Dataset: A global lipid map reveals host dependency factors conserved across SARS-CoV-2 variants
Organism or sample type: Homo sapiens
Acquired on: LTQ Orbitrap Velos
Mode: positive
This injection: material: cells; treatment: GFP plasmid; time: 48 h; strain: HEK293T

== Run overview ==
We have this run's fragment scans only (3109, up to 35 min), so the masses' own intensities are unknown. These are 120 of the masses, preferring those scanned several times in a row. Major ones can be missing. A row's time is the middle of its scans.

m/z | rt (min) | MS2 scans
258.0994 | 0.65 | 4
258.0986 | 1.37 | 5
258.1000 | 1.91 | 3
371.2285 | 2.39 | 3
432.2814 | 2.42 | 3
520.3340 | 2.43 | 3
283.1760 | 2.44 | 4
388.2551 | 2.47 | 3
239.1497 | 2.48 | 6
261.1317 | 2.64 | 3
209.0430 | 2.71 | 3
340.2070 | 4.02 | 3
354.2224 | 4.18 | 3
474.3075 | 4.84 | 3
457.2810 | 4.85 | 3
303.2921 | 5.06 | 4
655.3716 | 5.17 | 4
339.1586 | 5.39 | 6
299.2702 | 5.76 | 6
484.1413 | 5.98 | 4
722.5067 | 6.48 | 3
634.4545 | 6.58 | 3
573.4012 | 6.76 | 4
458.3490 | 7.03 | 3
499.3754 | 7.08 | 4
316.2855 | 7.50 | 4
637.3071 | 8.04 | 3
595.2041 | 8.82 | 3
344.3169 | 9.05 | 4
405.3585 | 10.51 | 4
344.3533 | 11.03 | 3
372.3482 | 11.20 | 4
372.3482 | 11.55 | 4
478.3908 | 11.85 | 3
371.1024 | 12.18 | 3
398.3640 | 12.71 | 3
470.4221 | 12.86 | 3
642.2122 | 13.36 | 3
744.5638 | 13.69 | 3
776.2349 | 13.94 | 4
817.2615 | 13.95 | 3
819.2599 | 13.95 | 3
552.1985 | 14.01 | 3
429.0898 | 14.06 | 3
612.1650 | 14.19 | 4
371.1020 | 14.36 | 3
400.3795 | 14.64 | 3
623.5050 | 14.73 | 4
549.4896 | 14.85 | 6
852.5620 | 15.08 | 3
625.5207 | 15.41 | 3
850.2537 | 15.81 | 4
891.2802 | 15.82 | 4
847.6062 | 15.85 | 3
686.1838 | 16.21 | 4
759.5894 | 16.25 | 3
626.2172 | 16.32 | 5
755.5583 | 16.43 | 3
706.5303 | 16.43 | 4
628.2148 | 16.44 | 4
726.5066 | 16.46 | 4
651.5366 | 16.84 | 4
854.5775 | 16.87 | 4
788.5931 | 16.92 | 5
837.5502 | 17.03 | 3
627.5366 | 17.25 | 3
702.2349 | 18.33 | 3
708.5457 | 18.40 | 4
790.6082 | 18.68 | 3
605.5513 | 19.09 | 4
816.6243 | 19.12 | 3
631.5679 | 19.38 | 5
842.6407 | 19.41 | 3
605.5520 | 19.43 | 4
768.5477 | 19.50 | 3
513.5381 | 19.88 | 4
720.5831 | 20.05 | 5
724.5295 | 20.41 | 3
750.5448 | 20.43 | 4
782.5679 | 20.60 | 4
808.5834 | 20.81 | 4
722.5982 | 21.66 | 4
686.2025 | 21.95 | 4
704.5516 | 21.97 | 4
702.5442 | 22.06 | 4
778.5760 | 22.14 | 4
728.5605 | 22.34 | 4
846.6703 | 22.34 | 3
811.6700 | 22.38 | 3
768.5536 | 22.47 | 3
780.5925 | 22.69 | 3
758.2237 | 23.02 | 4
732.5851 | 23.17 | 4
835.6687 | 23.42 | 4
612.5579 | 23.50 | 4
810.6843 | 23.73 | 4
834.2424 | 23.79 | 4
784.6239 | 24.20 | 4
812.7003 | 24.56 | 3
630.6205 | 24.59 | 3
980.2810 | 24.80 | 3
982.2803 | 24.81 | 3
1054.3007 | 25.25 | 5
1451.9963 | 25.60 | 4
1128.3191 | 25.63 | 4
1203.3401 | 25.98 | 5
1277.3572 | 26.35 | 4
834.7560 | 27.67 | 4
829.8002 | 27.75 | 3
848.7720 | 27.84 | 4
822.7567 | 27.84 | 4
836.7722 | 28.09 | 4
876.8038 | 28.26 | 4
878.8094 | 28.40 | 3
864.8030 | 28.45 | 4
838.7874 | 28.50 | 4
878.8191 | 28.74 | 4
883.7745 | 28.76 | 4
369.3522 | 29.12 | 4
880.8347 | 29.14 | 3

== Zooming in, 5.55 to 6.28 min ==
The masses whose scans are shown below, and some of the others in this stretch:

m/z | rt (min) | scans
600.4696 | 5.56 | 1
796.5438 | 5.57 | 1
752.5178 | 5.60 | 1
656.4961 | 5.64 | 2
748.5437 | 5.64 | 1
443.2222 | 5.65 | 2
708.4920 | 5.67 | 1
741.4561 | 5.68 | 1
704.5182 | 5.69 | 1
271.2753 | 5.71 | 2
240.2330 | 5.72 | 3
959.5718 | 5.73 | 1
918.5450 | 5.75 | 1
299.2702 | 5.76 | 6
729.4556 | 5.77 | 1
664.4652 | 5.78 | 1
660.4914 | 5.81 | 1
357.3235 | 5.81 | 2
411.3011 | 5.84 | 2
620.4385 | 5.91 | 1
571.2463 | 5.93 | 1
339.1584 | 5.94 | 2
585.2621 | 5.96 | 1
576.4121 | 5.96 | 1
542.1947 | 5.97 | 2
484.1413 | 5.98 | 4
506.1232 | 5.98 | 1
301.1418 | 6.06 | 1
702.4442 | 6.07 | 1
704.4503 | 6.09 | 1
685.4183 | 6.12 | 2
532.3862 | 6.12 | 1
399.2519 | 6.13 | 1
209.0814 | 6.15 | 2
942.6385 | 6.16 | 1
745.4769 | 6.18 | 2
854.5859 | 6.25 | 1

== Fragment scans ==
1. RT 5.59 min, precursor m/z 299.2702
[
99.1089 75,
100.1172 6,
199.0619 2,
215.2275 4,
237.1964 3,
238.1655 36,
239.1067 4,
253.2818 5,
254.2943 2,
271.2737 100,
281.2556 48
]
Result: Tentative composition C17H35N2O2+. This scan alone may not settle the call.

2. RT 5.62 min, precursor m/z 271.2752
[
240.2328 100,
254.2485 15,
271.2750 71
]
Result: [M+H]+ of C16H34N2O; a weak lead is N-[3-(methylamino)propyl]dodecanamide, CCCCCCCCCCCC(=O)NCCCNC or something close to it. Confidence 0.67.
Fragment ions:
m/z 271.2750 C16H35N2O+ precursor
m/z 254.2485 C16H32NO+ (loss of NH3)
m/z 240.2328 C15H30NO+ (loss of CH5N)

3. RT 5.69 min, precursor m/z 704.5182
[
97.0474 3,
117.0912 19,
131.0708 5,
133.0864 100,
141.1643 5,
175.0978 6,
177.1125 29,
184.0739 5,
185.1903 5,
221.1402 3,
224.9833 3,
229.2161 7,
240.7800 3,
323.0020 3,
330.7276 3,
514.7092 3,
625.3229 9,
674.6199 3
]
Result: [M+NH4]+ of C34H70O13; a weak lead is CCCCCCCCCCOCCOCCOCCOCCOCCOCCOCCOCCOCCOCCOCCOCCO or something close to it. Confidence 0.54. Class: Organooxygen compounds.
Fragment ions:
m/z 229.2161 C14H29O2+
m/z 185.1903 C12H25O+
m/z 177.1125 C8H17O4+
m/z 175.0978 C8H15O4+
m/z 141.1643 C10H21+
m/z 133.0864 C6H13O3+
m/z 131.0708 C6H11O3+
m/z 117.0912 C6H13O2+

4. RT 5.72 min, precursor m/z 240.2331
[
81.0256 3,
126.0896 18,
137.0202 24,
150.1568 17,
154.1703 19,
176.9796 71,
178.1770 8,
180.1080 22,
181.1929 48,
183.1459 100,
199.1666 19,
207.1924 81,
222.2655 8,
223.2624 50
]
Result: Tentative composition C15H30NO+. This scan alone may not settle the call. Some main peaks are unassigned, so the spectrum may be mixed.

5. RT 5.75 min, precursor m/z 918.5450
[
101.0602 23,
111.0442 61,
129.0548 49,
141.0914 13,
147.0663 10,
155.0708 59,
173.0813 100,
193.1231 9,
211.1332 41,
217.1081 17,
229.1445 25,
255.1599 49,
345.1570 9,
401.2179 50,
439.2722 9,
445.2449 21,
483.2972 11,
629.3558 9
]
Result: Fragments with one fitting formula: 173.0813 C8H13O4+, 155.0708 C8H11O3+, 141.0914 C8H13O2+, 129.0548 C6H9O3+, 111.0442 C6H7O2+, 101.0602 C5H9O2+. No formula scored well. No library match.

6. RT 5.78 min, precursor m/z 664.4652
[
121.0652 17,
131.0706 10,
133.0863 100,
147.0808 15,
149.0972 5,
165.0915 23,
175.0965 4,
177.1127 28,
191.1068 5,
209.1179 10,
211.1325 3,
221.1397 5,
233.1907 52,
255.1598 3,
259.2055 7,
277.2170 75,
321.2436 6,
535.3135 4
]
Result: Ion C34H66NO11+, likely [M+NH4]+ of C34H62O11; structure open. Confidence 0.97. Class: Benzene and substituted derivatives.
Candidates for C34H62O11 [M+NH4]+, with the chance of each:
Oxtoxynol-10, CC(C)(C)CC(C)(C)c1ccc(OCCOCCOCCOCCOCCOCCOCCOCCOCCOCCO)cc1, p=0.47
CCCCCCCCc1ccc(OCCOCCOCCOCCOCCOCCOCCOCCOCCOCCO)cc1, p=0.09
CCCCCC(C)(C)c1ccc(OCCOCCOCCOCCOCCOCCOCCOCCOCCOCCO)cc1, p=0.03
other, p=0.41
Fragment ions:
m/z 321.2436 C20H33O3+
m/z 277.2170 C18H29O2+
m/z 259.2055 C18H27O+
m/z 233.1907 C16H25O+
m/z 221.1397 C10H21O5+
m/z 209.1179 C12H17O3+
m/z 191.1068 C12H15O2+
m/z 177.1127 C8H17O4+
m/z 175.0965 C8H15O4+
m/z 165.0915 C10H13O2+
m/z 149.0972 C10H13O+
m/z 147.0808 C10H11O+
m/z 133.0863 C6H13O3+
m/z 131.0706 C6H11O3+
m/z 121.0652 C8H9O+

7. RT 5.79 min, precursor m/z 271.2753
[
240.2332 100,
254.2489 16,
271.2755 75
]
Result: [M+H]+ of C16H34N2O; a weak lead is N-[3-(methylamino)propyl]dodecanamide, CCCCCCCCCCCC(=O)NCCCNC or something close to it. Confidence 0.67.
Fragment ions:
m/z 271.2755 C16H35N2O+ precursor
m/z 254.2489 C16H32NO+ (loss of NH3)
m/z 240.2332 C15H30NO+ (loss of CH5N)

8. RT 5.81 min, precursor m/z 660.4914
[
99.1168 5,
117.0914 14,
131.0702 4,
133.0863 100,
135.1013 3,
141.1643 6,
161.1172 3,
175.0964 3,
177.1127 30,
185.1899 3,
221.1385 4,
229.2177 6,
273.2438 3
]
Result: [M+NH4]+ of C32H66O12; a weak lead is CCCCCCCCCCOCCOCCOCCOCCOCCOCCOCCOCCOCCOCCOCCO or something close to it. Confidence 0.66. Class: Organooxygen compounds.
Fragment ions:
m/z 229.2177 C14H29O2+
m/z 221.1385 C10H21O5+
m/z 177.1127 C8H17O4+
m/z 141.1643 C10H21+
m/z 133.0863 C6H13O3+
m/z 117.0914 C6H13O2+
m/z 99.1168 C7H15+

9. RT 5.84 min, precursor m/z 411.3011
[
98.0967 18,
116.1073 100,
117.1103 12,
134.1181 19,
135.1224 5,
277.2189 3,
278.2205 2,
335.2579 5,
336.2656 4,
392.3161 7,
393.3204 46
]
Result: Fragments with one fitting formula: 134.1181 C6H16NO2+, 116.1073 C6H14NO+, 98.0967 C6H12N+. No formula scored well. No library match.

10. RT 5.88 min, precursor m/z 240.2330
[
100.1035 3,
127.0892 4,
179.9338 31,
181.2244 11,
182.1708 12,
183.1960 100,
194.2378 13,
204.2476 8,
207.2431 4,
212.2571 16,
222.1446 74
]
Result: Tentative composition C15H30NO+. This scan alone may not settle the call. Some main peaks are unassigned, so the spectrum may be mixed.

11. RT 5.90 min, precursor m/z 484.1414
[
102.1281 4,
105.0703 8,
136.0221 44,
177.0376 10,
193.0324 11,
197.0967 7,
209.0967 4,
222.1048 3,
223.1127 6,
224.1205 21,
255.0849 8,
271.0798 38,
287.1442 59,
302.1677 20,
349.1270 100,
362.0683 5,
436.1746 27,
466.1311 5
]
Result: Fragments with one fitting formula: 105.0703 C8H9+. Tentative formulas, best first: C23H27NNaO7S+, score 0.49. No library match.

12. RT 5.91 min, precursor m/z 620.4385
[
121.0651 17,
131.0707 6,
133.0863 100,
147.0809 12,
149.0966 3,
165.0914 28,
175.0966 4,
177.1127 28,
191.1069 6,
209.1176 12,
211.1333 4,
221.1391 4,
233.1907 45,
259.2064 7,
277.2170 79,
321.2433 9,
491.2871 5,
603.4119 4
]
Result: Ion C32H62NO10+, likely [M+NH4]+ of C32H58O10; structure open. Confidence 1.00. Class: Benzene and substituted derivatives.
Candidates for C32H58O10 [M+NH4]+, with the chance of each:
Igepal CA, CC(C)(C)CC(C)(C)c1ccc(OCCOCCOCCOCCOCCOCCOCCOCCOCCO)cc1, p=0.44
CCCCCCCCc1ccc(OCCOCCOCCOCCOCCOCCOCCOCCOCCO)cc1, p=0.14
other, p=0.42
Fragment ions:
m/z 603.4119 C32H59O10+ (loss of NH3)
m/z 491.2871 C24H43O10+
m/z 321.2433 C20H33O3+
m/z 277.2170 C18H29O2+
m/z 259.2064 C18H27O+
m/z 233.1907 C16H25O+
m/z 221.1391 C10H21O5+
m/z 209.1176 C12H17O3+
m/z 191.1069 C12H15O2+
m/z 177.1127 C8H17O4+
m/z 175.0966 C8H15O4+
m/z 165.0914 C10H13O2+
m/z 147.0809 C10H11O+
m/z 133.0863 C6H13O3+
m/z 131.0707 C6H11O3+
m/z 121.0651 C8H9O+

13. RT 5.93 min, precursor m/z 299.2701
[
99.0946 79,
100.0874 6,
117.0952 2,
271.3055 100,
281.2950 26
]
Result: Composition C17H35N2O2+; not identified further. This scan alone may not settle the call. Some main peaks are unassigned, so the spectrum may be mixed.

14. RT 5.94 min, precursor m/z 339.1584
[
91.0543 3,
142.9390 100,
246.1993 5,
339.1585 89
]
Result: Tentative formulas, best first: C15H32O2PS2+, score 0.11. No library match.

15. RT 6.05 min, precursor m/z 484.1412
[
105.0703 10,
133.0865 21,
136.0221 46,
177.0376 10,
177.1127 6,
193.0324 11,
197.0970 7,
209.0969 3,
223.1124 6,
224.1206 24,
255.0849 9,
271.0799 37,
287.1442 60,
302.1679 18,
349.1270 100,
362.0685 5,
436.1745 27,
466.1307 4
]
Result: Fragments with one fitting formula: 133.0865 C6H13O3+, 105.0703 C8H9+. Tentative formulas, best first: C23H27NNaO7S+, score 0.49. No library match.

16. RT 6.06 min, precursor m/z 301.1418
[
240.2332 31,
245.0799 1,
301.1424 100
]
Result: Tentative composition C16H22NaO4+. This scan alone may not settle the call.

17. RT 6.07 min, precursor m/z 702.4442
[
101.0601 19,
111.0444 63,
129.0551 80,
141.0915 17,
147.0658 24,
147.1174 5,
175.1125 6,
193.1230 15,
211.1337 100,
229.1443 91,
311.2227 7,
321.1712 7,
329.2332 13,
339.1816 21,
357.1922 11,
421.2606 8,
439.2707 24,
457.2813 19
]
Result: Ion C36H64NO12+, likely [M+NH4]+ of C36H60O12; structure open. Confidence 0.77.
Fragment ions:
m/z 457.2813 C24H41O8+
m/z 439.2707 C24H39O7+
m/z 421.2606 C24H37O6+
m/z 357.1922 C18H29O7+
m/z 339.1816 C18H27O6+
m/z 329.2332 C18H33O5+
m/z 321.1712 C18H25O5+
m/z 311.2227 C18H31O4+
m/z 229.1443 C12H21O4+
m/z 211.1337 C12H19O3+
m/z 193.1230 C12H17O2+
m/z 175.1125 C12H15O+
m/z 147.1174 C11H15+
m/z 147.0658 C6H11O4+
m/z 141.0915 C8H13O2+
m/z 129.0551 C6H9O3+
m/z 111.0444 C6H7O2+
m/z 101.0601 C5H9O2+

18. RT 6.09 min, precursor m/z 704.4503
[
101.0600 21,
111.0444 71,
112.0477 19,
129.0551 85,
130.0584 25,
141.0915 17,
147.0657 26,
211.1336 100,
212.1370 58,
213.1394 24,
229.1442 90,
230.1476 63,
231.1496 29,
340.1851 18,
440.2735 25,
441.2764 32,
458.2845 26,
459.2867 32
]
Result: Tentative composition C36H64NO12+. The selected precursor is its M+2 isotope peak. Confidence 0.66.

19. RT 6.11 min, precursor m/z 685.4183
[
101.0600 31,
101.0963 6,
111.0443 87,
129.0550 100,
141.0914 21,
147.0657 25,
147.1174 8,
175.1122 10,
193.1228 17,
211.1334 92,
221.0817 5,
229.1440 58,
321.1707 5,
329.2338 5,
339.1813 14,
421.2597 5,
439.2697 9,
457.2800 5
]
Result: Comes out with scan 17, and the two masses fit one molecule, C36H60O12, as [M+NH4]+ there and [M+H]+ here. That would make the ion C36H61O12+.
Candidates for C36H60O12 [M+H]+, with the chance of each:
O=C1CCCCC(=O)OCCCCCCOC(=O)CCCCC(=O)OCCCCCCOC(=O)CCCCC(=O)OCCCCCCO1 (in silico), p=0.13
other, p=0.87
Fragment ions:
m/z 457.2800 C24H41O8+
m/z 439.2697 C24H39O7+
m/z 421.2597 C24H37O6+
m/z 339.1813 C18H27O6+
m/z 329.2338 C18H33O5+
m/z 321.1707 C18H25O5+
m/z 229.1440 C12H21O4+
m/z 221.0817 C12H13O4+
m/z 211.1334 C12H19O3+
m/z 193.1228 C12H17O2+
m/z 175.1122 C12H15O+
m/z 147.1174 C11H15+
m/z 147.0657 C6H11O4+
m/z 141.0914 C8H13O2+
m/z 129.0550 C6H9O3+
m/z 111.0443 C6H7O2+
m/z 101.0963 C6H13O+
m/z 101.0600 C5H9O2+

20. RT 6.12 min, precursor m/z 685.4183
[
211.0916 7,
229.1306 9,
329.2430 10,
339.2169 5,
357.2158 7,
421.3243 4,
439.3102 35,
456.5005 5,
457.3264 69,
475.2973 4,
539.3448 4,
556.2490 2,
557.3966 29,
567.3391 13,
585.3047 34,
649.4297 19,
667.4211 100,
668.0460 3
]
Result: Appears at about the same time as scan 17, and the two masses fit one molecule, C36H60O12, as [M+NH4]+ there and [M+H]+ here. So this ion is probably C36H61O12+.

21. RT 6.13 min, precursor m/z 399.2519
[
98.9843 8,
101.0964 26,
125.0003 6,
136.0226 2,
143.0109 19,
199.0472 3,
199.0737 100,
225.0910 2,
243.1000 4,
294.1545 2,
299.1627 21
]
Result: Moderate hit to Tri(butoxyethyl)phosphate, CCCCOCCOP(=O)(OCCOCCCC)OCCOCCCC; C18H39O7P as [M+H]+. The formula is firmer than the structure.
Fragment ions:
m/z 299.1627 C12H28O6P+
m/z 243.1000 C8H20O6P+
m/z 199.0737 C6H16O5P+
m/z 143.0109 C2H8O5P+
m/z 125.0003 C2H6O4P+
m/z 101.0964 C6H13O+
m/z 98.9843 H4O4P+

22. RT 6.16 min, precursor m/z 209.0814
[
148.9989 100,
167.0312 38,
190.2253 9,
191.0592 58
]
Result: Tentative composition C11H13O4+. This scan alone may not settle the call. Some main peaks are unassigned, so the spectrum may be mixed.

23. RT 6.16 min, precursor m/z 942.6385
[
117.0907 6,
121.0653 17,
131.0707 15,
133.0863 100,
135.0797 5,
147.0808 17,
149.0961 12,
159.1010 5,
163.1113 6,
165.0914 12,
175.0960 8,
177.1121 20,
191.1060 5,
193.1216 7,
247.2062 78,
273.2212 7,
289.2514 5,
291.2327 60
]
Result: [M+NH4]+ of C47H88O17; a weak lead is CCCCCCCCCc1ccc(OCCOCCOCCOCCOCCOCCOCCOCCOCCOCCOCCOCCOCCOCCOCCOCCO)cc1 or something close to it. Confidence 0.51.
Candidates for C47H88O17 [M+NH4]+, with the chance of each:
CCCCCCCCCc1ccc(OCCOCCOCCOCCOCCOCCOCCOCCOCCOCCOCCOCCOCCOCCOCCOCCO)cc1, p=0.19
CCCCCC(C)(CC)c1ccc(OCCOCCOCCOCCOCCOCCOCCOCCOCCOCCOCCOCCOCCOCCOCCOCCO)cc1, p=0.05
CCCCCCC(C)(C)c1ccc(OCCOCCOCCOCCOCCOCCOCCOCCOCCOCCOCCOCCOCCOCCOCCOCCO)cc1, p=0.04
CCCC(C)(CC(C)C)c1ccc(OCCOCCOCCOCCOCCOCCOCCOCCOCCOCCOCCOCCOCCOCCOCCOCCO)cc1, p=0.03
other, p=0.69
Fragment ions:
m/z 291.2327 C19H31O2+
m/z 273.2212 C19H29O+
m/z 247.2062 C17H27O+
m/z 177.1121 C8H17O4+
m/z 175.0960 C8H15O4+
m/z 165.0914 C10H13O2+
m/z 163.1113 C11H15O+
m/z 149.0961 C10H13O+
m/z 147.0808 C10H11O+
m/z 133.0863 C6H13O3+
m/z 131.0707 C6H11O3+
m/z 121.0653 C8H9O+
m/z 117.0907 C6H13O2+

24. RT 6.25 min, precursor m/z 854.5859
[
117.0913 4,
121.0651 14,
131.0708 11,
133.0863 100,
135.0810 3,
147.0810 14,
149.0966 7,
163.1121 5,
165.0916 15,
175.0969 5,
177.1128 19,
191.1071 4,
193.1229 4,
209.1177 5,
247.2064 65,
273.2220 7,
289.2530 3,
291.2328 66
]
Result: [M+NH4]+ of C43H80O15; a weak lead is CCCCCCCCCc1ccc(OCCOCCOCCOCCOCCOCCOCCOCCOCCOCCOCCOCCOCCOCCO)cc1 or something close to it. Confidence 0.52. Class: Phenol ethers.
Candidates for C43H80O15 [M+NH4]+, with the chance of each:
CCCCCCCCCc1ccc(OCCOCCOCCOCCOCCOCCOCCOCCOCCOCCOCCOCCOCCOCCO)cc1, p=0.23
CCC(C)CCC(CC)c1ccc(OCCOCCOCCOCCOCCOCCOCCOCCOCCOCCOCCOCCOCCOCCO)cc1, p=0.04
CCCCCCC(C)(C)c1ccc(OCCOCCOCCOCCOCCOCCOCCOCCOCCOCCOCCOCCOCCOCCO)cc1, p=0.03
other, p=0.70
Fragment ions:
m/z 291.2328 C19H31O2+
m/z 273.2220 C19H29O+
m/z 247.2064 C17H27O+
m/z 209.1177 C12H17O3+
m/z 193.1229 C12H17O2+
m/z 191.1071 C12H15O2+
m/z 177.1128 C8H17O4+
m/z 175.0969 C8H15O4+
m/z 165.0916 C10H13O2+
m/z 163.1121 C11H15O+
m/z 149.0966 C10H13O+
m/z 147.0810 C10H11O+
m/z 133.0863 C6H13O3+
m/z 131.0708 C6H11O3+
m/z 121.0651 C8H9O+
m/z 117.0913 C6H13O2+

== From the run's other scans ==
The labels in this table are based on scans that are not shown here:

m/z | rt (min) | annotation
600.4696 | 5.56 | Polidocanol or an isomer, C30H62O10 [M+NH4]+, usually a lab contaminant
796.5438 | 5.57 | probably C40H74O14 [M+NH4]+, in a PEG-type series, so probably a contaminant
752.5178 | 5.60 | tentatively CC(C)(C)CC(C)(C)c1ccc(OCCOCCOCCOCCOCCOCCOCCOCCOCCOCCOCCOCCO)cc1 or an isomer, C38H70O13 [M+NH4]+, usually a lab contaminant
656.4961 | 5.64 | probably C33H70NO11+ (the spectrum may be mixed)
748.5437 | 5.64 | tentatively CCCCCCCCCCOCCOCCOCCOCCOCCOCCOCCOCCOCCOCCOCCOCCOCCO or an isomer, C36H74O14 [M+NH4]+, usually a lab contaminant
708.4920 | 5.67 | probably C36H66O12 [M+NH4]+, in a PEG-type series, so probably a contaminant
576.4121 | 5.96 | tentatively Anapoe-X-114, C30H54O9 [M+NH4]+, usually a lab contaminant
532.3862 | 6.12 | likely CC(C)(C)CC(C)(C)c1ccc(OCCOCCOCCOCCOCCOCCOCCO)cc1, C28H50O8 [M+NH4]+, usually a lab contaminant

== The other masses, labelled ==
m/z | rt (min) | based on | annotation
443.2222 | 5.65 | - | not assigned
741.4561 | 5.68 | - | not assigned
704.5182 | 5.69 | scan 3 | tentatively CCCCCCCCCCOCCOCCOCCOCCOCCOCCOCCOCCOCCOCCOCCOCCO or an isomer, C34H70O13 [M+NH4]+, usually a lab contaminant
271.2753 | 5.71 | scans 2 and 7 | tentatively N-[3-(methylamino)propyl]dodecanamide or an isomer, C16H34N2O [M+H]+, usually a lab contaminant
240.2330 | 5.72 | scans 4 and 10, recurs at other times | tentatively C15H30NO+ (the spectrum may be mixed) (perhaps background, or a peak's tail)
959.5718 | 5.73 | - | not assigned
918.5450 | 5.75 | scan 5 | not assigned
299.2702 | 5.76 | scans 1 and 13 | tentatively C17H35N2O2+
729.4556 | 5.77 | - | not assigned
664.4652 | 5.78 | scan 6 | probably C34H62O11 [M+NH4]+, in a PEG-type series, so probably a contaminant
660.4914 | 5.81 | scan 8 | tentatively CCCCCCCCCCOCCOCCOCCOCCOCCOCCOCCOCCOCCOCCOCCO or an isomer, C32H66O12 [M+NH4]+, usually a lab contaminant
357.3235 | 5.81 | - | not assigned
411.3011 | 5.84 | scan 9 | not assigned
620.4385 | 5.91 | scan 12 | probably C32H58O10 [M+NH4]+, in a PEG-type series, so probably a contaminant
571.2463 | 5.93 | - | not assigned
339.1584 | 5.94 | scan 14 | not assigned
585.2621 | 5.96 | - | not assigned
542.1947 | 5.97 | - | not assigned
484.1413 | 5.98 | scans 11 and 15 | not assigned
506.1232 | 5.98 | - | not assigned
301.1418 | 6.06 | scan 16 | tentatively C16H22NaO4+
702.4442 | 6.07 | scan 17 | probably C36H60O12 [M+NH4]+
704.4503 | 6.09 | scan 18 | perhaps an isotope peak of C36H64NO12+
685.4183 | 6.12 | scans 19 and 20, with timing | probably [M+H]+ of the molecule that gives 702.4442 (C36H60O12)
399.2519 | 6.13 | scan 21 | tentatively Tri(butoxyethyl)phosphate or an isomer, C18H39O7P [M+H]+, usually a lab contaminant
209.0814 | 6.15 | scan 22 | tentatively C11H13O4+ (the spectrum may be mixed)
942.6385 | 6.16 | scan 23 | tentatively CCCCCCCCCc1ccc(OCCOCCOCCOCCOCCOCCOCCOCCOCCOCCOCCOCCOCCOCCOCCOCCO)cc1 or an isomer, C47H88O17 [M+NH4]+, usually a lab contaminant
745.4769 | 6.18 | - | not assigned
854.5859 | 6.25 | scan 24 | tentatively CCCCCCCCCc1ccc(OCCOCCOCCOCCOCCOCCOCCOCCOCCOCCOCCOCCOCCOCCO)cc1 or an isomer, C43H80O15 [M+NH4]+, usually a lab contaminant

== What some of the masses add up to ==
- At 6.07 min, 2 masses probably come from one molecule, C36H60O12: 702.4442 [M+NH4]+ and 685.4183 [M+H]+.